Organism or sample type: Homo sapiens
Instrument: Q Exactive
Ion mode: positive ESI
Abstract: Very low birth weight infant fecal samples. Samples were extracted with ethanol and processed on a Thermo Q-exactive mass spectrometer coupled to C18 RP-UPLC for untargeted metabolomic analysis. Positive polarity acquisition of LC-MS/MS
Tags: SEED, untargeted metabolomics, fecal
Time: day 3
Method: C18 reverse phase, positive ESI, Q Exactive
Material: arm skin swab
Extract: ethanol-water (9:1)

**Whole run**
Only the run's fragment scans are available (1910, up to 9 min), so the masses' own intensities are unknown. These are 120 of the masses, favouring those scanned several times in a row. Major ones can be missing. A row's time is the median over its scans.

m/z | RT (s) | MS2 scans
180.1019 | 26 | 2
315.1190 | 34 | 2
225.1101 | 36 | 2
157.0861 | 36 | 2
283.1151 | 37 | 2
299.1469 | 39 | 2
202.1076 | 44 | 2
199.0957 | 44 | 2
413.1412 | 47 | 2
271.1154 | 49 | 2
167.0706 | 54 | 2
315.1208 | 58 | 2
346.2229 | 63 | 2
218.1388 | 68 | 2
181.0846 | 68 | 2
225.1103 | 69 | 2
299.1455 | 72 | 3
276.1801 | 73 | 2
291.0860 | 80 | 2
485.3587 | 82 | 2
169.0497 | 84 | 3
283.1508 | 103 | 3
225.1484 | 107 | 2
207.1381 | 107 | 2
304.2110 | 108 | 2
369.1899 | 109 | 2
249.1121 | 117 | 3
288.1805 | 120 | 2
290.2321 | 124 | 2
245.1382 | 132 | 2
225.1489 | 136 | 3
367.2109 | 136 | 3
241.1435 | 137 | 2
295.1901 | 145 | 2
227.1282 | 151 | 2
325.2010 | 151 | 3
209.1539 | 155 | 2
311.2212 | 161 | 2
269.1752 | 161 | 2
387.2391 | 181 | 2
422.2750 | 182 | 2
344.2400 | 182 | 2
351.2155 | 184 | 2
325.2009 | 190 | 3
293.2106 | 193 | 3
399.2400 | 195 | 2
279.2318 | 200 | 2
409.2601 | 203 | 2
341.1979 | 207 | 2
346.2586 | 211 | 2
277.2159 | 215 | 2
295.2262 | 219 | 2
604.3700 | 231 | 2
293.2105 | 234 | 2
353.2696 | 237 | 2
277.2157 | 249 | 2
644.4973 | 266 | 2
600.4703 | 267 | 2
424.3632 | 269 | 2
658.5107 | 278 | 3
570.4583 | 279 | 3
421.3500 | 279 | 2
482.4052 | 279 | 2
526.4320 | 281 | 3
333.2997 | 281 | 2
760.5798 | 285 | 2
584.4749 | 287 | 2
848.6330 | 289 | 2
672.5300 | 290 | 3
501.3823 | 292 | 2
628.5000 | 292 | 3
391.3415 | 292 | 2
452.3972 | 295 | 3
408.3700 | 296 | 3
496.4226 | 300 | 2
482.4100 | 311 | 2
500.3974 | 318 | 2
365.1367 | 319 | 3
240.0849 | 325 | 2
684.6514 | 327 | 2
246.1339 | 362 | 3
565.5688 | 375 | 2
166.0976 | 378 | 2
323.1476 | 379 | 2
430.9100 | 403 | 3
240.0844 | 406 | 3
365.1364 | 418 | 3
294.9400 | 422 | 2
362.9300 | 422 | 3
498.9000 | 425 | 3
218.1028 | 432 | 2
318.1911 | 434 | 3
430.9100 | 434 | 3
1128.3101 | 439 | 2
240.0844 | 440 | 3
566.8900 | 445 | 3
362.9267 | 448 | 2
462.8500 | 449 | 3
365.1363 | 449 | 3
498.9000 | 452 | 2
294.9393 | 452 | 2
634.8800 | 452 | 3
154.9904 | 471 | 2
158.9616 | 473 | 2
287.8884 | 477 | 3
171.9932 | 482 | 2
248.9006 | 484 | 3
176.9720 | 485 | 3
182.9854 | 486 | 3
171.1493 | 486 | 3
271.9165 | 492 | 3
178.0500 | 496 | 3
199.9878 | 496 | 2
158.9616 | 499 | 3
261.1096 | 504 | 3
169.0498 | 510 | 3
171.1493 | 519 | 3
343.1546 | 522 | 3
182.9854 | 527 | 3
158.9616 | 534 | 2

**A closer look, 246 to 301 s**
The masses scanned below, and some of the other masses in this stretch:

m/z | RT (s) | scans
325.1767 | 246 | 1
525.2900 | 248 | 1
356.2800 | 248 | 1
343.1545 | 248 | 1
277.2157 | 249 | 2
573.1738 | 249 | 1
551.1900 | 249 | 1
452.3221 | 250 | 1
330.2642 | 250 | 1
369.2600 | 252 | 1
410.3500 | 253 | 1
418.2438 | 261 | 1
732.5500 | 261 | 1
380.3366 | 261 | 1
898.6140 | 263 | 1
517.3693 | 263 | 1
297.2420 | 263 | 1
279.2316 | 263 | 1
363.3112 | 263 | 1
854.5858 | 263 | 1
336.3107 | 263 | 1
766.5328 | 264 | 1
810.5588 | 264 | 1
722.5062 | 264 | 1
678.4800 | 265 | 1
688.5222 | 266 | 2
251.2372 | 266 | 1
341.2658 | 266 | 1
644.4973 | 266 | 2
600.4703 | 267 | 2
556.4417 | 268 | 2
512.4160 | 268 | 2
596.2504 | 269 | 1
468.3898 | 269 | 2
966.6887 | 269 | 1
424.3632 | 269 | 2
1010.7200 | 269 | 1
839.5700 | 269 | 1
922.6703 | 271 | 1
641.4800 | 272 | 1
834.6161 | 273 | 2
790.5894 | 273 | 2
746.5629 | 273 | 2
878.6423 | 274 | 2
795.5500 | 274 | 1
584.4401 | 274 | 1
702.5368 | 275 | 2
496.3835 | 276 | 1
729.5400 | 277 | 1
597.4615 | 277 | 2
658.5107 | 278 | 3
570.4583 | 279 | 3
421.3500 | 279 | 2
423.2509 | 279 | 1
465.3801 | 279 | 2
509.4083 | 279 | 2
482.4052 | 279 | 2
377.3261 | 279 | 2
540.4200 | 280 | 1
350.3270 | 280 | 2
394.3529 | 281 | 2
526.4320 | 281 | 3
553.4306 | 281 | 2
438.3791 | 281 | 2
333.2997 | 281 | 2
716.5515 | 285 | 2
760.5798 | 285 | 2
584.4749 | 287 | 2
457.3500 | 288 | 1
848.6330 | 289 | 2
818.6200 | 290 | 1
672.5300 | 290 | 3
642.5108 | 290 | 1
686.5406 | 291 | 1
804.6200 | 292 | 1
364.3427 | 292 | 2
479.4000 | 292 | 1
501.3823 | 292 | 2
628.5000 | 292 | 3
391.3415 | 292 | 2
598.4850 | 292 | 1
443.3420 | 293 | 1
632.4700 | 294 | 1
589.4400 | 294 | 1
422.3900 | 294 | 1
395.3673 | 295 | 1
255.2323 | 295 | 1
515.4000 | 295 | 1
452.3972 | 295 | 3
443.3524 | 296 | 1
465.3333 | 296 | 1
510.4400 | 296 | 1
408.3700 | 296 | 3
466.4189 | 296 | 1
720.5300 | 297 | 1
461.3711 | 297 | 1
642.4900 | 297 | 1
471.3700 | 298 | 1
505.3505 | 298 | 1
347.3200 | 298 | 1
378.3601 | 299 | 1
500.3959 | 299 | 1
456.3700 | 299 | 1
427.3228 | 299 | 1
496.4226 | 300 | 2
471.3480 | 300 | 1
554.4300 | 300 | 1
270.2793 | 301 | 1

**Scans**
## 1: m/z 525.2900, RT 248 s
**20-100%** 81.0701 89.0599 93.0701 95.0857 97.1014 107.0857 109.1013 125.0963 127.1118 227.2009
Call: By mass alone: 109.1013 C8H13+, 107.0857 C8H11+, 97.1014 C7H13+, 95.0857 C7H11+, 93.0701 C7H9+, 89.0599 C4H9O2+, 81.0701 C6H9+. Commonly read as 89.0599 (polyethylene glycol unit), though other structures fit. Ranked ion formulas (unconfirmed): C24H45O12+, score 0.46.

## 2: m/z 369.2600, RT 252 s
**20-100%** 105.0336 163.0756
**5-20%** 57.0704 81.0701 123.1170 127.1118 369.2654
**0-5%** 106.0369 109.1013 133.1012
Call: By mass alone: 123.1170 C9H15+, 81.0701 C6H9+, 57.0704 C4H9+.

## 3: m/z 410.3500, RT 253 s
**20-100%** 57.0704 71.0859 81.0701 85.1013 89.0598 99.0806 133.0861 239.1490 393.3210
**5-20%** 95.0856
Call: Ion C21H48NO6+, likely [M+NH4]+ of C21H44O6; structure open. A better scan would help confirm this.
Possible structures for C21H44O6 [M+NH4]+ (probability): 2-[2-[2-[2-(2-undecoxyethoxy)ethoxy]ethoxy]ethoxy]ethanol, CCCCCCCCCCCOCCOCCOCCOCCOCCO: 0.46 | CC(C)CCCCCCCCOCCOCCOCCOCCOCCO: 0.03 | something else: 0.51
Fragment ions: 57.0704: C4H9+ | 71.0859: C5H11+ | 81.0701: C6H9+ | 85.1013: C6H13+ | 95.0856: C7H11+ | 99.0806: C6H11O+ | 239.1490: C10H23O6+ | 393.3210: C21H45O6+ (loss of NH3)

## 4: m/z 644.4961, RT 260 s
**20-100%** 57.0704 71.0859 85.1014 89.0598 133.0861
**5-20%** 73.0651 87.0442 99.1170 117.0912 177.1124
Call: [M+NH4]+ of C32H66O11; a weak lead is CCCCCCCCCCCCOCCOCCOCCOCCOCCOCCOCCOCCOCCOCCO or something close to it. Class: Organooxygen compounds.
Fragment ions: 57.0704: C4H9+ | 71.0859: C5H11+ | 73.0651: C4H9O+ | 85.1014: C6H13+ | 87.0442: C4H7O2+ | 89.0598: C4H9O2+ | 99.1170: C7H15+ | 117.0912: C6H13O2+ | 133.0861: C6H13O3+ | 177.1124: C8H17O4+

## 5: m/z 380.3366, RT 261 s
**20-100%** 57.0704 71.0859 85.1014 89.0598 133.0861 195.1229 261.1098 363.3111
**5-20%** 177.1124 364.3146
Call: Likely 3,6,9,12-Tetraoxatetracosan-1-ol, CCCCCCCCCCCCOCCOCCOCCOCCO or a close isomer (C20H42O5, [M+NH4]+). Class: Organooxygen compounds.
Fragment ions: 57.0704: C4H9+ | 71.0859: C5H11+ | 85.1014: C6H13+ | 195.1229: C8H19O5+ | 363.3111: C20H43O5+ (loss of NH3)

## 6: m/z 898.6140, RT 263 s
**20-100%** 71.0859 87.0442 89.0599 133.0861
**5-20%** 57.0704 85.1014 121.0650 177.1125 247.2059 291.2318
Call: [M+NH4]+ of C45H84O16; a weak lead is CCCCCCCCCc1ccc(OCCOCCOCCOCCOCCOCCOCCOCCOCCOCCOCCOCCOCCOCCOCCO)cc1 or something close to it.
Possible structures for C45H84O16 [M+NH4]+ (probability): CCCCCCCCCc1ccc(OCCOCCOCCOCCOCCOCCOCCOCCOCCOCCOCCOCCOCCOCCOCCO)cc1: 0.39 | CCC(C)CCC(CC)c1ccc(OCCOCCOCCOCCOCCOCCOCCOCCOCCOCCOCCOCCOCCOCCOCCO)cc1: 0.04 | something else: 0.57
Fragment ions: 57.0704: C4H9+ | 71.0859: C5H11+ | 85.1014: C6H13+ | 87.0442: C4H7O2+ | 89.0599: C4H9O2+ | 121.0650: C8H9O+ | 133.0861: C6H13O3+ | 177.1125: C8H17O4+ | 247.2059: C17H27O+ | 291.2318: C19H31O2+

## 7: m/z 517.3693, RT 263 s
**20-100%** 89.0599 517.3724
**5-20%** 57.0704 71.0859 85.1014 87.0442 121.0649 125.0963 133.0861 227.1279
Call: Ion C26H54NaO8+, likely [M+Na]+ of C26H54O8; structure open. This ion alone may not settle the call.
Fragment ions: 57.0704: C4H9+ | 71.0859: C5H11+ | 85.1014: C6H13+ | 87.0442: C4H7O2+ | 89.0599: C4H9O2+ | 121.0649: C8H9O+ | 125.0963: C8H13O+ | 133.0861: C6H13O3+ | 227.1279: C12H19O4+ | 517.3724: precursor

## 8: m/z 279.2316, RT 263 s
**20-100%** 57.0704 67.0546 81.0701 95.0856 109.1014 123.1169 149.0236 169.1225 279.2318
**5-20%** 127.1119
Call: The ion is C18H31O2+. Class: Fatty Acyls.
Fragment ions: 57.0704: C4H9+ | 67.0546: C5H7+ | 81.0701: C6H9+ | 95.0856: C7H11+ | 109.1014: C8H13+ | 123.1169: C9H15+ | 127.1119: C8H15O+ | 169.1225: C10H17O2+ | 279.2318: precursor

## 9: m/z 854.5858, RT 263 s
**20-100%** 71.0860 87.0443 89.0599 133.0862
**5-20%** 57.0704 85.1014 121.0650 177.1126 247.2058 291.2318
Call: [M+NH4]+ of C43H80O15; a weak lead is CCCCCCCCCc1ccc(OCCOCCOCCOCCOCCOCCOCCOCCOCCOCCOCCOCCOCCOCCO)cc1 or something close to it. Class: Phenol ethers.
Possible structures for C43H80O15 [M+NH4]+ (probability): CCCCCCCCCc1ccc(OCCOCCOCCOCCOCCOCCOCCOCCOCCOCCOCCOCCOCCOCCO)cc1: 0.33 | CCC(C)CCC(CC)c1ccc(OCCOCCOCCOCCOCCOCCOCCOCCOCCOCCOCCOCCOCCOCCO)cc1: 0.06 | CCCCCCC(C)(C)c1ccc(OCCOCCOCCOCCOCCOCCOCCOCCOCCOCCOCCOCCOCCOCCO)cc1: 0.04 | something else: 0.57
Fragment ions: 57.0704: C4H9+ | 71.0860: C5H11+ | 85.1014: C6H13+ | 87.0443: C4H7O2+ | 89.0599: C4H9O2+ | 121.0650: C8H9O+ | 133.0862: C6H13O3+ | 177.1126: C8H17O4+ | 247.2058: C17H27O+ | 291.2318: C19H31O2+

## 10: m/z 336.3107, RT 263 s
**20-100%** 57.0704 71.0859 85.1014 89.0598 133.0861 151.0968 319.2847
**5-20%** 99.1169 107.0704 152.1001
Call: Likely Triethylene Glycol Monododecyl Ether, CCCCCCCCCCCCOCCOCCOCCO or a close isomer (C18H38O4, [M+NH4]+). Class: Organooxygen compounds.
Fragment ions: 57.0704: C4H9+ | 71.0859: C5H11+ | 85.1014: C6H13+ | 99.1169: C7H15+ | 107.0704: C4H11O3+ | 151.0968: C6H15O4+ | 319.2847: C18H39O4+ (loss of NH3)

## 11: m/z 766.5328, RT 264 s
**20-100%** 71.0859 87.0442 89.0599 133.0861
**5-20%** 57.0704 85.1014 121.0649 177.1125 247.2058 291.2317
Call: [M+NH4]+ of C39H72O13; a weak lead is CCCCCCCCCc1ccc(OCCOCCOCCOCCOCCOCCOCCOCCOCCOCCOCCOCCO)cc1 or something close to it.
Possible structures for C39H72O13 [M+NH4]+ (probability): CCCCCCCCCc1ccc(OCCOCCOCCOCCOCCOCCOCCOCCOCCOCCOCCOCCO)cc1: 0.33 | CCCCCCC(C)(C)c1ccc(OCCOCCOCCOCCOCCOCCOCCOCCOCCOCCOCCOCCO)cc1: 0.04 | something else: 0.63
Fragment ions: 57.0704: C4H9+ | 71.0859: C5H11+ | 85.1014: C6H13+ | 87.0442: C4H7O2+ | 89.0599: C4H9O2+ | 121.0649: C8H9O+ | 133.0861: C6H13O3+ | 177.1125: C8H17O4+ | 247.2058: C17H27O+ | 291.2317: C19H31O2+

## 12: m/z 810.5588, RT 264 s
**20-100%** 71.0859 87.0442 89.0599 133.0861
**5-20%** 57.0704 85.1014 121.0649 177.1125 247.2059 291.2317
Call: [M+NH4]+ of C41H76O14; a weak lead is CCCCCCCCCc1ccc(OCCOCCOCCOCCOCCOCCOCCOCCOCCOCCOCCOCCOCCO)cc1 or something close to it.
Possible structures for C41H76O14 [M+NH4]+ (probability): CCCCCCCCCc1ccc(OCCOCCOCCOCCOCCOCCOCCOCCOCCOCCOCCOCCOCCO)cc1: 0.23 | CCCCCCC(C)(C)c1ccc(OCCOCCOCCOCCOCCOCCOCCOCCOCCOCCOCCOCCOCCO)cc1: 0.05 | CCC(C)CCC(CC)c1ccc(OCCOCCOCCOCCOCCOCCOCCOCCOCCOCCOCCOCCOCCO)cc1: 0.05 | CCCCCC(C)(CC)c1ccc(OCCOCCOCCOCCOCCOCCOCCOCCOCCOCCOCCOCCOCCO)cc1: 0.03 | something else: 0.64
Fragment ions: 57.0704: C4H9+ | 71.0859: C5H11+ | 85.1014: C6H13+ | 87.0442: C4H7O2+ | 89.0599: C4H9O2+ | 121.0649: C8H9O+ | 133.0861: C6H13O3+ | 177.1125: C8H17O4+ | 247.2059: C17H27O+ | 291.2317: C19H31O2+

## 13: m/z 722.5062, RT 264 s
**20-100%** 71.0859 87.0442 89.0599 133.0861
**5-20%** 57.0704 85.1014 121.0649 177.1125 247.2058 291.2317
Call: [M+NH4]+ of C37H68O12; a weak lead is CCCCCCCCCc1ccc(OCCOCCOCCOCCOCCOCCOCCOCCOCCOCCOCCO)cc1 or something close to it. Class: Phenol ethers.
Possible structures for C37H68O12 [M+NH4]+ (probability): CCCCCCCCCc1ccc(OCCOCCOCCOCCOCCOCCOCCOCCOCCOCCOCCO)cc1: 0.37 | CCCCCCC(C)(C)c1ccc(OCCOCCOCCOCCOCCOCCOCCOCCOCCOCCOCCO)cc1: 0.11 | CCC(C)CCC(CC)c1ccc(OCCOCCOCCOCCOCCOCCOCCOCCOCCOCCOCCO)cc1: 0.06 | something else: 0.46
Fragment ions: 57.0704: C4H9+ | 71.0859: C5H11+ | 85.1014: C6H13+ | 87.0442: C4H7O2+ | 89.0599: C4H9O2+ | 121.0649: C8H9O+ | 133.0861: C6H13O3+ | 177.1125: C8H17O4+ | 247.2058: C17H27O+ | 291.2317: C19H31O2+

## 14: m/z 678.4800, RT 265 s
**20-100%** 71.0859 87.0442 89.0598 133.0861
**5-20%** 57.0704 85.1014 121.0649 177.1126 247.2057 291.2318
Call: [M+NH4]+ of C35H64O11; a weak lead is CCCCCCCCCc1ccc(OCCOCCOCCOCCOCCOCCOCCOCCOCCOCCO)cc1 or something close to it.
Possible structures for C35H64O11 [M+NH4]+ (probability): CCCCCCCCCc1ccc(OCCOCCOCCOCCOCCOCCOCCOCCOCCOCCO)cc1: 0.18 | CCCCCCC(C)(C)c1ccc(OCCOCCOCCOCCOCCOCCOCCOCCOCCOCCO)cc1: 0.14 | CC(C)CC(C)CC(C)c1ccc(OCCOCCOCCOCCOCCOCCOCCOCCOCCOCCO)cc1: 0.06 | something else: 0.62
Fragment ions: 57.0704: C4H9+ | 71.0859: C5H11+ | 85.1014: C6H13+ | 87.0442: C4H7O2+ | 89.0598: C4H9O2+ | 121.0649: C8H9O+ | 133.0861: C6H13O3+ | 177.1126: C8H17O4+ | 247.2057: C17H27O+ | 291.2318: C19H31O2+

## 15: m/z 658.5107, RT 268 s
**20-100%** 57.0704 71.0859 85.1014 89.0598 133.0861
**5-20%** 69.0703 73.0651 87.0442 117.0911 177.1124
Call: [M+NH4]+ of C33H68O11; a weak lead is C13-Alcohol-10-ethoxylate, CCCCCCCCCCCCCOCCOCCOCCOCCOCCOCCOCCOCCOCCOCCO or something close to it. Class: Organooxygen compounds.
Possible structures for C33H68O11 [M+NH4]+ (probability): C13-Alcohol-10-ethoxylate, CCCCCCCCCCCCCOCCOCCOCCOCCOCCOCCOCCOCCOCCOCCO: 0.38 | CC(C)CCCCCCCCCCOCCOCCOCCOCCOCCOCCOCCOCCOCCOCCO: 0.04 | something else: 0.58
Fragment ions: 57.0704: C4H9+ | 69.0703: C5H9+ | 71.0859: C5H11+ | 73.0651: C4H9O+ | 85.1014: C6H13+ | 87.0442: C4H7O2+ | 89.0598: C4H9O2+ | 117.0911: C6H13O2+ | 133.0861: C6H13O3+ | 177.1124: C8H17O4+

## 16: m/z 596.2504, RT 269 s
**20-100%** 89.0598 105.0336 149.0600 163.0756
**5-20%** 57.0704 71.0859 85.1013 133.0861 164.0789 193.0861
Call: Ion C32H38NO10+, likely [M+NH4]+ of C32H34O10; structure open.
Fragment ions: 57.0704: C4H9+ | 71.0859: C5H11+ | 85.1013: C6H13+ | 89.0598: C4H9O2+ | 105.0336: C7H5O+ | 133.0861: C6H13O3+ | 149.0600: C9H9O2+ | 163.0756: C10H11O2+ | 193.0861: C11H13O3+

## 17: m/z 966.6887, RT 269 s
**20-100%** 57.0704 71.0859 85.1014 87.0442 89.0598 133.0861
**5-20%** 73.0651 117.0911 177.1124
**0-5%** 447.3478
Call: Ion C47H100NO18+, likely [M+NH4]+ of C47H96O18; structure open.
Possible structures for C47H96O18 [M+NH4]+ (probability): CCCCCCCCCCCCCOCCOCCOCCOCCOCCOCCOCCOCCOCCOCCOCCOCCOCCOCCOCCOCCOCCO: 0.20 | CC(C)CCCCCCCCCCOCCOCCOCCOCCOCCOCCOCCOCCOCCOCCOCCOCCOCCOCCOCCOCCOCCO: 0.12 | something else: 0.68
Fragment ions: 57.0704: C4H9+ | 71.0859: C5H11+ | 73.0651: C4H9O+ | 85.1014: C6H13+ | 87.0442: C4H7O2+ | 89.0598: C4H9O2+ | 117.0911: C6H13O2+ | 133.0861: C6H13O3+ | 177.1124: C8H17O4+ | 447.3478: C28H47O4+

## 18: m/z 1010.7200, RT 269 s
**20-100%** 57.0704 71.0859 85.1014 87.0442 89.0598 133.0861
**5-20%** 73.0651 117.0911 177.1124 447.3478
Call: Ion C49H104NO19+, likely [M+NH4]+ of C49H100O19; structure open.
Possible structures for C49H100O19 [M+NH4]+ (probability): CCCCCCCCCCCCCOCCOCCOCCOCCOCCOCCOCCOCCOCCOCCOCCOCCOCCOCCOCCOCCOCCOCCO: 0.18 | CC(C)CCCCCCCCCCOCCOCCOCCOCCOCCOCCOCCOCCOCCOCCOCCOCCOCCOCCOCCOCCOCCOCCO: 0.05 | something else: 0.77
Fragment ions: 57.0704: C4H9+ | 71.0859: C5H11+ | 73.0651: C4H9O+ | 85.1014: C6H13+ | 87.0442: C4H7O2+ | 89.0598: C4H9O2+ | 117.0911: C6H13O2+ | 133.0861: C6H13O3+ | 177.1124: C8H17O4+ | 447.3478: C28H47O4+

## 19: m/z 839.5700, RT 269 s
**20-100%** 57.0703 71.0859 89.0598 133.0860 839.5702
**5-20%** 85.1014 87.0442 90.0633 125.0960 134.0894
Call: Ion formula probably C41H84NaO15+. This ion alone may not settle the call.
Fragment ions: 57.0703: C4H9+ | 71.0859: C5H11+ | 85.1014: C6H13+ | 87.0442: C4H7O2+ | 89.0598: C4H9O2+ | 125.0960: C8H13O+ | 133.0860: C6H13O3+ | 839.5702: precursor

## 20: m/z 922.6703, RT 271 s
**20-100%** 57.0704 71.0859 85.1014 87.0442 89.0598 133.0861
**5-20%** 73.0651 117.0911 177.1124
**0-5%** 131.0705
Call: [M+NH4]+ of C45H92O17; a weak lead is CCCCCCCCCCCCCOCCOCCOCCOCCOCCOCCOCCOCCOCCOCCOCCOCCOCCOCCOCCOCCO or something close to it.
Possible structures for C45H92O17 [M+NH4]+ (probability): CCCCCCCCCCCCCOCCOCCOCCOCCOCCOCCOCCOCCOCCOCCOCCOCCOCCOCCOCCOCCO: 0.33 | CC(C)CCCCCCCCCCOCCOCCOCCOCCOCCOCCOCCOCCOCCOCCOCCOCCOCCOCCOCCOCCO: 0.09 | something else: 0.58
Fragment ions: 57.0704: C4H9+ | 71.0859: C5H11+ | 73.0651: C4H9O+ | 85.1014: C6H13+ | 87.0442: C4H7O2+ | 89.0598: C4H9O2+ | 117.0911: C6H13O2+ | 131.0705: C6H11O3+ | 133.0861: C6H13O3+ | 177.1124: C8H17O4+

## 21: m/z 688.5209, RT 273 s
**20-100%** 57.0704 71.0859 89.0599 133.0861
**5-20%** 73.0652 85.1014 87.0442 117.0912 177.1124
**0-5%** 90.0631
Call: [M+NH4]+ of C34H70O12; a weak lead is CCCCCCCCCCCCOCCOCCOCCOCCOCCOCCOCCOCCOCCOCCOCCO or something close to it. Class: Organooxygen compounds.
Fragment ions: 57.0704: C4H9+ | 71.0859: C5H11+ | 73.0652: C4H9O+ | 85.1014: C6H13+ | 87.0442: C4H7O2+ | 89.0599: C4H9O2+ | 117.0912: C6H13O2+ | 133.0861: C6H13O3+ | 177.1124: C8H17O4+

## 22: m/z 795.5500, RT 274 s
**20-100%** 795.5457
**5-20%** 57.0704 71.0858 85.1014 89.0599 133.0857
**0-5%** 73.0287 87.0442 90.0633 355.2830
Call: Ion formula probably C39H80NaO14+. This ion alone may not settle the call.
Fragment ions: 57.0704: C4H9+ | 71.0858: C5H11+ | 73.0287: C3H5O2+ | 85.1014: C6H13+ | 87.0442: C4H7O2+ | 89.0599: C4H9O2+ | 133.0857: C6H13O3+ | 795.5457: precursor

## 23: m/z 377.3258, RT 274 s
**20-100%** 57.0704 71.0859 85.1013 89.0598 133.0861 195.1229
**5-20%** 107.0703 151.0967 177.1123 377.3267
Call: [M+H]+ of C21H44O5; a weak lead is 2-[2-[2-(2-tridecoxyethoxy)ethoxy]ethoxy]ethanol, CCCCCCCCCCCCCOCCOCCOCCOCCO or something close to it. Class: Organooxygen compounds.
Fragment ions: 57.0704: C4H9+ | 71.0859: C5H11+ | 85.1013: C6H13+ | 107.0703: C4H11O3+ | 151.0967: C6H15O4+ | 195.1229: C8H19O5+ | 377.3267: precursor

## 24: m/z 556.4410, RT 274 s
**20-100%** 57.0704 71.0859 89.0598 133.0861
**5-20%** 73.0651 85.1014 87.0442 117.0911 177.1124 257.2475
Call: Likely Octaethylene glycol monododecyl ether, CCCCCCCCCCCCOCCOCCOCCOCCOCCOCCOCCOCCO or a close isomer (C28H58O9, [M+NH4]+). Class: Organooxygen compounds.
Fragment ions: 57.0704: C4H9+ | 71.0859: C5H11+ | 73.0651: C4H9O+ | 85.1014: C6H13+ | 87.0442: C4H7O2+ | 89.0598: C4H9O2+ | 117.0911: C6H13O2+ | 133.0861: C6H13O3+ | 177.1124: C8H17O4+ | 257.2475: C16H33O2+

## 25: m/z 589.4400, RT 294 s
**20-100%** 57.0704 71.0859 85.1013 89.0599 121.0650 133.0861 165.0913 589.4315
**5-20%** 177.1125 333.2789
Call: By mass alone: 89.0599 C4H9O2+, 85.1013 C6H13+, 71.0859 C5H11+, 57.0704 C4H9+. Commonly read as 89.0599 (polyethylene glycol unit), though other structures fit. Ranked ion formulas (unconfirmed): C31H61N2O8+, score 0.11.

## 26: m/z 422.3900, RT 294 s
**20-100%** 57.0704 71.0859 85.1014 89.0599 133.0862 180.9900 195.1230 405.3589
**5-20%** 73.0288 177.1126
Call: By mass alone: 89.0599 C4H9O2+, 85.1014 C6H13+, 73.0288 C3H5O2+, 71.0859 C5H11+, 57.0704 C4H9+. Commonly read as 89.0599 (polyethylene glycol unit), though other structures fit.

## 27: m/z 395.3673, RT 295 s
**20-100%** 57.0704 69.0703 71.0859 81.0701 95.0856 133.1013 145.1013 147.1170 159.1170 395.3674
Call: Ion C29H47+, likely [M+H-2H2O]+ of C29H50O2; structure open. Class: Steroids and steroid derivatives.
Fragment ions: 57.0704: C4H9+ | 69.0703: C5H9+ | 71.0859: C5H11+ | 81.0701: C6H9+ | 95.0856: C7H11+ | 133.1013: C10H13+ | 145.1013: C11H13+ | 147.1170: C11H15+ | 159.1170: C12H15+ | 395.3674: precursor

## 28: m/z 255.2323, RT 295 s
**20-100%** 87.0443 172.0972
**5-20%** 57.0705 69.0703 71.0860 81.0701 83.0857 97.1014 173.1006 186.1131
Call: The ion is C16H31O2+. Much of the strong signal is not assigned to this ion.

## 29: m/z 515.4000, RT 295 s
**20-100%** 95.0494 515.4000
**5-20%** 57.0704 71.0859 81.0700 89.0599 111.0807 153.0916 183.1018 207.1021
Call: By mass alone: 89.0599 C4H9O2+, 81.0700 C6H9+, 71.0859 C5H11+, 57.0704 C4H9+. Commonly read as 89.0599 (polyethylene glycol unit), though other structures fit.

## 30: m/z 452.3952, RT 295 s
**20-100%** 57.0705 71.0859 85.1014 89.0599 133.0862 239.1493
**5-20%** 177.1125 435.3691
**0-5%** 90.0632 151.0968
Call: [M+NH4]+ of C24H50O6; a weak lead is CCCCCCCCCCCCCCOCCOCCOCCOCCOCCO or something close to it. Class: Organooxygen compounds.
Fragment ions: 57.0705: C4H9+ | 71.0859: C5H11+ | 85.1014: C6H13+ | 151.0968: C6H15O4+ | 239.1493: C10H23O6+ | 435.3691: C24H51O6+ (loss of NH3)

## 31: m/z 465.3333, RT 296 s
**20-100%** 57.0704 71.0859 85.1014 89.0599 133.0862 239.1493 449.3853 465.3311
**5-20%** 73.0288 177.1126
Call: By mass alone: 89.0599 C4H9O2+, 85.1014 C6H13+, 73.0288 C3H5O2+, 71.0859 C5H11+, 57.0704 C4H9+. Commonly read as 89.0599 (polyethylene glycol unit), though other structures fit. Ranked ion formulas (unconfirmed): C24H50O6P+, score 0.29.

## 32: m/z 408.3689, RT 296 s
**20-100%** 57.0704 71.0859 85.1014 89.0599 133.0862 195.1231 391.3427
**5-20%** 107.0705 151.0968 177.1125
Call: [M+NH4]+ of C22H46O5; a weak lead is 2-[2-[2-(2-tetradecoxyethoxy)ethoxy]ethoxy]ethanol, CCCCCCCCCCCCCCOCCOCCOCCOCCO or something close to it. Class: Organooxygen compounds.
Fragment ions: 57.0704: C4H9+ | 71.0859: C5H11+ | 85.1014: C6H13+ | 107.0705: C4H11O3+ | 151.0968: C6H15O4+ | 195.1231: C8H19O5+ | 391.3427: C22H47O5+ (loss of NH3)

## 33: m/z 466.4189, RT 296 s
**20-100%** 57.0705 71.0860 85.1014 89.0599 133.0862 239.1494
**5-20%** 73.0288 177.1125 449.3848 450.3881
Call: By mass alone: 89.0599 C4H9O2+, 85.1014 C6H13+, 73.0288 C3H5O2+, 71.0860 C5H11+, 57.0705 C4H9+. Commonly read as 89.0599 (polyethylene glycol unit), though other structures fit.

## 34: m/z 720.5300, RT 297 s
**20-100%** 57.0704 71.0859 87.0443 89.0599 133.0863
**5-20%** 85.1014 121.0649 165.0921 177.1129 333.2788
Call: Ion formula probably C38H74NO11+.
Possible structures for C38H70O11 [M+NH4]+ (probability): CCCCCCCCCCCCc1ccc(OCCOCCOCCOCCOCCOCCOCCOCCOCCOCCO)cc1 (in silico): 0.22 | something else: 0.78
Fragment ions: 57.0704: C4H9+ | 71.0859: C5H11+ | 85.1014: C6H13+ | 87.0443: C4H7O2+ | 121.0649: C8H9O+ | 165.0921: C10H13O2+ | 333.2788: C22H37O2+

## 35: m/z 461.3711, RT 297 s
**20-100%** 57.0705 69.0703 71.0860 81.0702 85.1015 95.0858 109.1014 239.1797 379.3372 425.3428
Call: By mass alone: 109.1014 C8H13+, 95.0858 C7H11+, 85.1015 C6H13+, 81.0702 C6H9+, 71.0860 C5H11+, 69.0703 C5H9+, 57.0705 C4H9+.

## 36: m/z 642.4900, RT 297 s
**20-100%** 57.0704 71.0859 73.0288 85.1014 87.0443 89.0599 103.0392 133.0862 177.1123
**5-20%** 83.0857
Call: By mass alone: 103.0392 C4H7O3+, 89.0599 C4H9O2+, 87.0443 C4H7O2+, 85.1014 C6H13+, 83.0857 C6H11+, 73.0288 C3H5O2+, 71.0859 C5H11+, 57.0704 C4H9+. Commonly read as 89.0599 (polyethylene glycol unit), though other structures fit. Ranked ion formulas (unconfirmed): C36H68NO8+, score 0.20.

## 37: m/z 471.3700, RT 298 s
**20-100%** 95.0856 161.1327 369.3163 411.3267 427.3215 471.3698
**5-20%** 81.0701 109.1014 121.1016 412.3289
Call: Ion formula probably C27H51O6+. This ion alone may not settle the call.
Fragment ions: 81.0701: C6H9+ | 95.0856: C7H11+ | 109.1014: C8H13+ | 121.1016: C9H13+ | 161.1327: C12H17+ | 369.3163: C26H41O+ | 471.3698: precursor

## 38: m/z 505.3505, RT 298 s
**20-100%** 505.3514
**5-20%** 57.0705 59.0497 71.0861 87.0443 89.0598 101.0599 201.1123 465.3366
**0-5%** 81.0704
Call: Ion formula probably C30H49O6+. A better scan would help confirm this.
Fragment ions: 57.0705: C4H9+ | 59.0497: C3H7O+ | 71.0861: C5H11+ | 81.0704: C6H9+ | 87.0443: C4H7O2+ | 101.0599: C5H9O2+ | 201.1123: C10H17O4+ | 505.3514: precursor

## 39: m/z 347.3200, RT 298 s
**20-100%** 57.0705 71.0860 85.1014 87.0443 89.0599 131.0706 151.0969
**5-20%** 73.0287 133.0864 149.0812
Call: By mass alone: 89.0599 C4H9O2+, 87.0443 C4H7O2+, 85.1014 C6H13+, 73.0287 C3H5O2+, 71.0860 C5H11+, 57.0705 C4H9+. Commonly read as 89.0599 (polyethylene glycol unit), though other structures fit.

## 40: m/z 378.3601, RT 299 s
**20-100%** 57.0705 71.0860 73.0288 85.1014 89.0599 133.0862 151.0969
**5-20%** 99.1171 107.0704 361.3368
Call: [M+NH4]+ of C21H44O4; a weak lead is 2-[2-(2-pentadecoxyethoxy)ethoxy]ethanol, CCCCCCCCCCCCCCCOCCOCCOCCO or something close to it.
Fragment ions: 57.0705: C4H9+ | 71.0860: C5H11+ | 73.0288: C3H5O2+ | 85.1014: C6H13+ | 99.1171: C7H15+ | 107.0704: C4H11O3+ | 151.0969: C6H15O4+

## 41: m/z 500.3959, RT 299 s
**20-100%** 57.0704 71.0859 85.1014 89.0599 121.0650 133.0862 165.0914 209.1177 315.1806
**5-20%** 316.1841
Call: [M+NH4]+ of C28H50O6; a weak lead is CCCCCCCCCCCCc1ccc(OCCOCCOCCOCCOCCO)cc1 or something close to it.
Possible structures for C28H50O6 [M+NH4]+ (probability): CCCCCCCCCCCCc1ccc(OCCOCCOCCOCCOCCO)cc1: 0.17 | CCCCCCCCCC(C)(C)c1ccc(OCCOCCOCCOCCOCCO)cc1 (in silico): 0.05 | something else: 0.78
Fragment ions: 57.0704: C4H9+ | 71.0859: C5H11+ | 85.1014: C6H13+ | 121.0650: C8H9O+ | 165.0914: C10H13O2+ | 209.1177: C12H17O3+ | 315.1806: C16H27O6+

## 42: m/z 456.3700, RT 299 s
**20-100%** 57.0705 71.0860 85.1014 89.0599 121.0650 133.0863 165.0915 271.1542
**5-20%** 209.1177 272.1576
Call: By mass alone: 89.0599 C4H9O2+, 85.1014 C6H13+, 71.0860 C5H11+, 57.0705 C4H9+. Commonly read as 89.0599 (polyethylene glycol unit), though other structures fit.

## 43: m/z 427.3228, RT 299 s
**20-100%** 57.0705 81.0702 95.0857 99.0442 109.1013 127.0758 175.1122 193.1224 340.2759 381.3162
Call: Ion formula probably C28H43O3+. A better scan would help confirm this.
Fragment ions: 57.0705: C4H9+ | 81.0702: C6H9+ | 95.0857: C7H11+ | 99.0442: C5H7O2+ | 109.1013: C8H13+ | 127.0758: C7H11O2+ | 175.1122: C12H15O+ | 193.1224: C12H17O2+ | 340.2759: C24H36O+• | 381.3162: C27H41O+ (loss of CH2O2)

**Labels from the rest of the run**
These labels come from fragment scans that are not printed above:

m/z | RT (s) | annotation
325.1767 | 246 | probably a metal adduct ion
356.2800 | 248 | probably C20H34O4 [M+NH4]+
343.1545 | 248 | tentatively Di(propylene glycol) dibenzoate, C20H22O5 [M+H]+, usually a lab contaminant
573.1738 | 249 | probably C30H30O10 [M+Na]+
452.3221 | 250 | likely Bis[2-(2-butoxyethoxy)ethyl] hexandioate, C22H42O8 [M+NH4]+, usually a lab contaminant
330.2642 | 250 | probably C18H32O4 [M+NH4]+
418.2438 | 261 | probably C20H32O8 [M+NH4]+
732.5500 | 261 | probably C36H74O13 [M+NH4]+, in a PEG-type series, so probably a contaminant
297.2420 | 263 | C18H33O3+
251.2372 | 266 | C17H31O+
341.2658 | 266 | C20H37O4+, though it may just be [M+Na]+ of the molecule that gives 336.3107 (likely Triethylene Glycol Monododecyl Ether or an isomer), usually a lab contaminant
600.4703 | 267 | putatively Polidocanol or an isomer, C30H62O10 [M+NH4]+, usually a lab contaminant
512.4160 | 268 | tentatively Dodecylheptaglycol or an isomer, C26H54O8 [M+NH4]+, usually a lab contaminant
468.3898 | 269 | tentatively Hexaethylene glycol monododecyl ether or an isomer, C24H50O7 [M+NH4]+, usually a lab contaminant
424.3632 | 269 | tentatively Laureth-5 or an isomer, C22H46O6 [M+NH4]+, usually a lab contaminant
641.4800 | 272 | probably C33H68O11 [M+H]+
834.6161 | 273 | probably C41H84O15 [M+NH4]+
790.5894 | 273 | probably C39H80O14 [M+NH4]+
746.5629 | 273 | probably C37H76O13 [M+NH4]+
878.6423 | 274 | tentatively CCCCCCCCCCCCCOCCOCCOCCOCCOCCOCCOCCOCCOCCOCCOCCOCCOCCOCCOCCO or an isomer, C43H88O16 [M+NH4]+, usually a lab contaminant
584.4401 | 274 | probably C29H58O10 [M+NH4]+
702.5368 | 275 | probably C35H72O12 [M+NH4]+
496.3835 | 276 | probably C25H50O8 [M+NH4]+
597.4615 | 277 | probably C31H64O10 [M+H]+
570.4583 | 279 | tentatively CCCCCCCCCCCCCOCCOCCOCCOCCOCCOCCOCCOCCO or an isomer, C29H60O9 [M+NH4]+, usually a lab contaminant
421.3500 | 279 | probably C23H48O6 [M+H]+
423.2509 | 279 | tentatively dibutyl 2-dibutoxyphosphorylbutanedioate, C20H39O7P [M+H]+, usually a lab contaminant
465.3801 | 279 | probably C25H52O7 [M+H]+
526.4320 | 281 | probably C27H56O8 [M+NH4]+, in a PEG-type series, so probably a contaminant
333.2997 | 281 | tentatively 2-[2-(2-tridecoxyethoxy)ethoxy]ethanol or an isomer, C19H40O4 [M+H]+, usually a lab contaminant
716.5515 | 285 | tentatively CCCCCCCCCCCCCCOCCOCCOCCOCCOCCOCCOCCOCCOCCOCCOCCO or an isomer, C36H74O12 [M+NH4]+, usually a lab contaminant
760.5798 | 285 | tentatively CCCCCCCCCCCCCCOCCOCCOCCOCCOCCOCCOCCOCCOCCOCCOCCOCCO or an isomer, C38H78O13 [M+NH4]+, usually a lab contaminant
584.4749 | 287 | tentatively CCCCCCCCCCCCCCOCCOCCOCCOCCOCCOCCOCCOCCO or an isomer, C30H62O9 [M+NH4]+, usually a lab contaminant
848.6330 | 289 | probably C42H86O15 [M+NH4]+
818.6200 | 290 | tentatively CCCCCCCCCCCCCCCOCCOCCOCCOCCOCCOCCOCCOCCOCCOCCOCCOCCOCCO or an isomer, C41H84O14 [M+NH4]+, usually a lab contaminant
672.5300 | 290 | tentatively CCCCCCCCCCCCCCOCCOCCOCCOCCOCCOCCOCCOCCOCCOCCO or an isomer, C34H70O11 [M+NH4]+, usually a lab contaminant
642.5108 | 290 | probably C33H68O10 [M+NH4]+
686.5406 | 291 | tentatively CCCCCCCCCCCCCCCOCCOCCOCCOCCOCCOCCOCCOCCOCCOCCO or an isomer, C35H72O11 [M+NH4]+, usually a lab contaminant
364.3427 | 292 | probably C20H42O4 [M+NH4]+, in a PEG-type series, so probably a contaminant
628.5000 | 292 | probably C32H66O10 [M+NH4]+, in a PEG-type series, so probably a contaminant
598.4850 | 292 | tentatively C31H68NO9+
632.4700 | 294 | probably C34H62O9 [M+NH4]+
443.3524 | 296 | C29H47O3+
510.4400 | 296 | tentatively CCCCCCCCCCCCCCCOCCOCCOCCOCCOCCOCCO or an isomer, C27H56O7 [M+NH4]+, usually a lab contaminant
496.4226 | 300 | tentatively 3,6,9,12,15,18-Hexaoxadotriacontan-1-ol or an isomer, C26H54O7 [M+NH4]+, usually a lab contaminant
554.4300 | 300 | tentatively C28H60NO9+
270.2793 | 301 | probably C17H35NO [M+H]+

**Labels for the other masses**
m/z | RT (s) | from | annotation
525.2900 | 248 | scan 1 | unlabelled
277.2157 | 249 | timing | probably [M+H-2H2O]+ of the molecule that gives 330.2642 (C18H32O4)
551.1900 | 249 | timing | probably [M+H]+ of the molecule that gives 573.1738 (C30H30O10)
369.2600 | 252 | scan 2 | unlabelled
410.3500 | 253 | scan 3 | probably C21H44O6 [M+NH4]+
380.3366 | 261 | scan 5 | likely 3,6,9,12-Tetraoxatetracosan-1-ol or an isomer, C20H42O5 [M+NH4]+, usually a lab contaminant
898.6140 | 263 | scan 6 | tentatively CCCCCCCCCc1ccc(OCCOCCOCCOCCOCCOCCOCCOCCOCCOCCOCCOCCOCCOCCOCCO)cc1 or an isomer, C45H84O16 [M+NH4]+, usually a lab contaminant
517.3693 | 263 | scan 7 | probably C26H54O8 [M+Na]+
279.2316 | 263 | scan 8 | C18H31O2+
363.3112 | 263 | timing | probably [M+H]+ of the molecule that gives 380.3366 (likely 3,6,9,12-Tetraoxatetracosan-1-ol or an isomer), usually a lab contaminant
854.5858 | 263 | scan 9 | tentatively CCCCCCCCCc1ccc(OCCOCCOCCOCCOCCOCCOCCOCCOCCOCCOCCOCCOCCOCCO)cc1 or an isomer, C43H80O15 [M+NH4]+, usually a lab contaminant
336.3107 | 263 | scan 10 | likely Triethylene Glycol Monododecyl Ether or an isomer, C18H38O4 [M+NH4]+, usually a lab contaminant
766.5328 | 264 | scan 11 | tentatively CCCCCCCCCc1ccc(OCCOCCOCCOCCOCCOCCOCCOCCOCCOCCOCCOCCO)cc1 or an isomer, C39H72O13 [M+NH4]+, usually a lab contaminant
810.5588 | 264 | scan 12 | tentatively CCCCCCCCCc1ccc(OCCOCCOCCOCCOCCOCCOCCOCCOCCOCCOCCOCCOCCO)cc1 or an isomer, C41H76O14 [M+NH4]+, usually a lab contaminant
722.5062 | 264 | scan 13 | tentatively CCCCCCCCCc1ccc(OCCOCCOCCOCCOCCOCCOCCOCCOCCOCCOCCO)cc1 or an isomer, C37H68O12 [M+NH4]+, usually a lab contaminant
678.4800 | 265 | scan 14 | tentatively CCCCCCCCCc1ccc(OCCOCCOCCOCCOCCOCCOCCOCCOCCOCCO)cc1 or an isomer, C35H64O11 [M+NH4]+, usually a lab contaminant
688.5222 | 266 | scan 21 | tentatively CCCCCCCCCCCCOCCOCCOCCOCCOCCOCCOCCOCCOCCOCCOCCO or an isomer, C34H70O12 [M+NH4]+, usually a lab contaminant
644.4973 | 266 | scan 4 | tentatively CCCCCCCCCCCCOCCOCCOCCOCCOCCOCCOCCOCCOCCOCCO or an isomer, C32H66O11 [M+NH4]+, usually a lab contaminant
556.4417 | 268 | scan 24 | likely Octaethylene glycol monododecyl ether or an isomer, C28H58O9 [M+NH4]+, usually a lab contaminant
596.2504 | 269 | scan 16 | probably C32H34O10 [M+NH4]+
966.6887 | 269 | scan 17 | probably C47H96O18 [M+NH4]+
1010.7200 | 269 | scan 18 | probably C49H100O19 [M+NH4]+
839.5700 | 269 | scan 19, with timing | probably [M+Na]+ of the molecule that gives 834.6161 (C41H84O15)
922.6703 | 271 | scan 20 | tentatively CCCCCCCCCCCCCOCCOCCOCCOCCOCCOCCOCCOCCOCCOCCOCCOCCOCCOCCOCCOCCO or an isomer, C45H92O17 [M+NH4]+, usually a lab contaminant
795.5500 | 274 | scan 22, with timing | probably [M+Na]+ of the molecule that gives 790.5894 (C39H80O14)
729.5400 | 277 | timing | probably [M+H]+ of the molecule that gives 746.5629 (C37H76O13)
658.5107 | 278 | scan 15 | tentatively C13-Alcohol-10-ethoxylate or an isomer, C33H68O11 [M+NH4]+, usually a lab contaminant
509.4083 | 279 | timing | probably [M+H]+ of the molecule that gives 526.4320 (C27H56O8), in a PEG-type series, so probably a contaminant
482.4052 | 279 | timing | probably [M+NH4]+ of the molecule that gives 465.3801 (C25H52O7)
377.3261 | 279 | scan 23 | tentatively 2-[2-[2-(2-tridecoxyethoxy)ethoxy]ethoxy]ethanol or an isomer, C21H44O5 [M+H]+, usually a lab contaminant
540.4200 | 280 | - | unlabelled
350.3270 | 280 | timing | probably [M+NH4]+ of the molecule that gives 333.2997 (tentatively 2-[2-(2-tridecoxyethoxy)ethoxy]ethanol or an isomer), usually a lab contaminant
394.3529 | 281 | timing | probably [M+NH4]+ of the molecule that gives 377.3261 (C21H44O5), usually a lab contaminant
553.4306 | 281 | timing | probably [M+H]+ of the molecule that gives 570.4583 (tentatively CCCCCCCCCCCCCOCCOCCOCCOCCOCCOCCOCCOCCO or an isomer), usually a lab contaminant
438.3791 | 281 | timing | probably [M+NH4]+ of the molecule that gives 421.3500 (C23H48O6)
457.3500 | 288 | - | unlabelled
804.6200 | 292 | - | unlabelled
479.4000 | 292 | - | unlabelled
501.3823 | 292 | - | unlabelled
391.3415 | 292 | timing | probably [M+H]+ of the molecule that gives 408.3700 (C22H46O5), usually a lab contaminant
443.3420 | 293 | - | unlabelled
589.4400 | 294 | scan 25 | unlabelled
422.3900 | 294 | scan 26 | unlabelled
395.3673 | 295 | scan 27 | probably C29H50O2 [M+H-2H2O]+
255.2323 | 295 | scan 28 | probably C16H31O2+ (the spectrum may be mixed)
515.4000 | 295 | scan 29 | unlabelled
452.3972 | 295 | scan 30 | tentatively CCCCCCCCCCCCCCOCCOCCOCCOCCOCCO or an isomer, C24H50O6 [M+NH4]+, usually a lab contaminant
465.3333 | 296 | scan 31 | unlabelled
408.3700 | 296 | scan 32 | tentatively 2-[2-[2-(2-tetradecoxyethoxy)ethoxy]ethoxy]ethanol or an isomer, C22H46O5 [M+NH4]+, usually a lab contaminant
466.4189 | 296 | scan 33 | unlabelled
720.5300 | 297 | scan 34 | tentatively C38H74NO11+
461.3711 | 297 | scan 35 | unlabelled
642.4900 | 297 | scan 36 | unlabelled
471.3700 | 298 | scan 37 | tentatively C27H51O6+
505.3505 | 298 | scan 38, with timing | tentatively C30H49O6+, though it may just be [M+Na]+ of the molecule that gives 500.3959 (tentatively CCCCCCCCCCCCc1ccc(OCCOCCOCCOCCOCCO)cc1 or an isomer), usually a lab contaminant
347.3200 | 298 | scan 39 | unlabelled
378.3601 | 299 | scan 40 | tentatively 2-[2-(2-pentadecoxyethoxy)ethoxy]ethanol or an isomer, C21H44O4 [M+NH4]+, usually a lab contaminant
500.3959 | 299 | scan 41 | tentatively CCCCCCCCCCCCc1ccc(OCCOCCOCCOCCOCCO)cc1 or an isomer, C28H50O6 [M+NH4]+, usually a lab contaminant
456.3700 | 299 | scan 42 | unlabelled
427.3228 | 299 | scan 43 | tentatively C28H43O3+
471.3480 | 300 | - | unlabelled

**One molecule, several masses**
- At 249 s, 2 masses probably come from one molecule, C30H30O10: 573.1738 [M+Na]+ and 551.1900 [M+H]+.
- At 250 s, 2 masses probably come from one molecule, C18H32O4: 330.2642 [M+NH4]+ and 277.2157 [M+H-2H2O]+.
- At 261 s, 2 masses probably come from one molecule, likely 3,6,9,12-Tetraoxatetracosan-1-ol or an isomer (C20H42O5), usually a lab contaminant: 380.3366 [M+NH4]+ and 363.3112 [M+H]+.
- At 273 s, 2 masses probably come from one molecule, C41H84O15: 834.6161 [M+NH4]+ and 839.5700 [M+Na]+.
- At 273 s, 2 masses probably come from one molecule, C39H80O14: 790.5894 [M+NH4]+ and 795.5500 [M+Na]+.
- At 273 s, 2 masses probably come from one molecule, C37H76O13: 746.5629 [M+NH4]+ and 729.5400 [M+H]+.
- At 279 s, 2 masses probably come from one molecule, tentatively CCCCCCCCCCCCCOCCOCCOCCOCCOCCOCCOCCOCCO or an isomer (C29H60O9), usually a lab contaminant: 570.4583 [M+NH4]+ and 553.4306 [M+H]+.
- At 279 s, 2 masses probably come from one molecule, C23H48O6: 421.3500 [M+H]+ and 438.3791 [M+NH4]+.
- At 279 s, 2 masses probably come from one molecule, C25H52O7: 465.3801 [M+H]+ and 482.4052 [M+NH4]+.
- At 279 s, 2 masses probably come from one molecule, tentatively 2-[2-[2-(2-tridecoxyethoxy)ethoxy]ethoxy]ethanol or an isomer (C21H44O5), usually a lab contaminant: 377.3261 [M+H]+ and 394.3529 [M+NH4]+.
- At 281 s, 2 masses probably come from one molecule, C27H56O8, in a PEG-type series, so probably a contaminant: 526.4320 [M+NH4]+ and 509.4083 [M+H]+.
- At 281 s, 2 masses probably come from one molecule, tentatively 2-[2-(2-tridecoxyethoxy)ethoxy]ethanol or an isomer (C19H40O4), usually a lab contaminant: 333.2997 [M+H]+ and 350.3270 [M+NH4]+.
- At 296 s, 2 masses probably come from one molecule, tentatively 2-[2-[2-(2-tetradecoxyethoxy)ethoxy]ethoxy]ethanol or an isomer (C22H46O5), usually a lab contaminant: 408.3700 [M+NH4]+ and 391.3415 [M+H]+.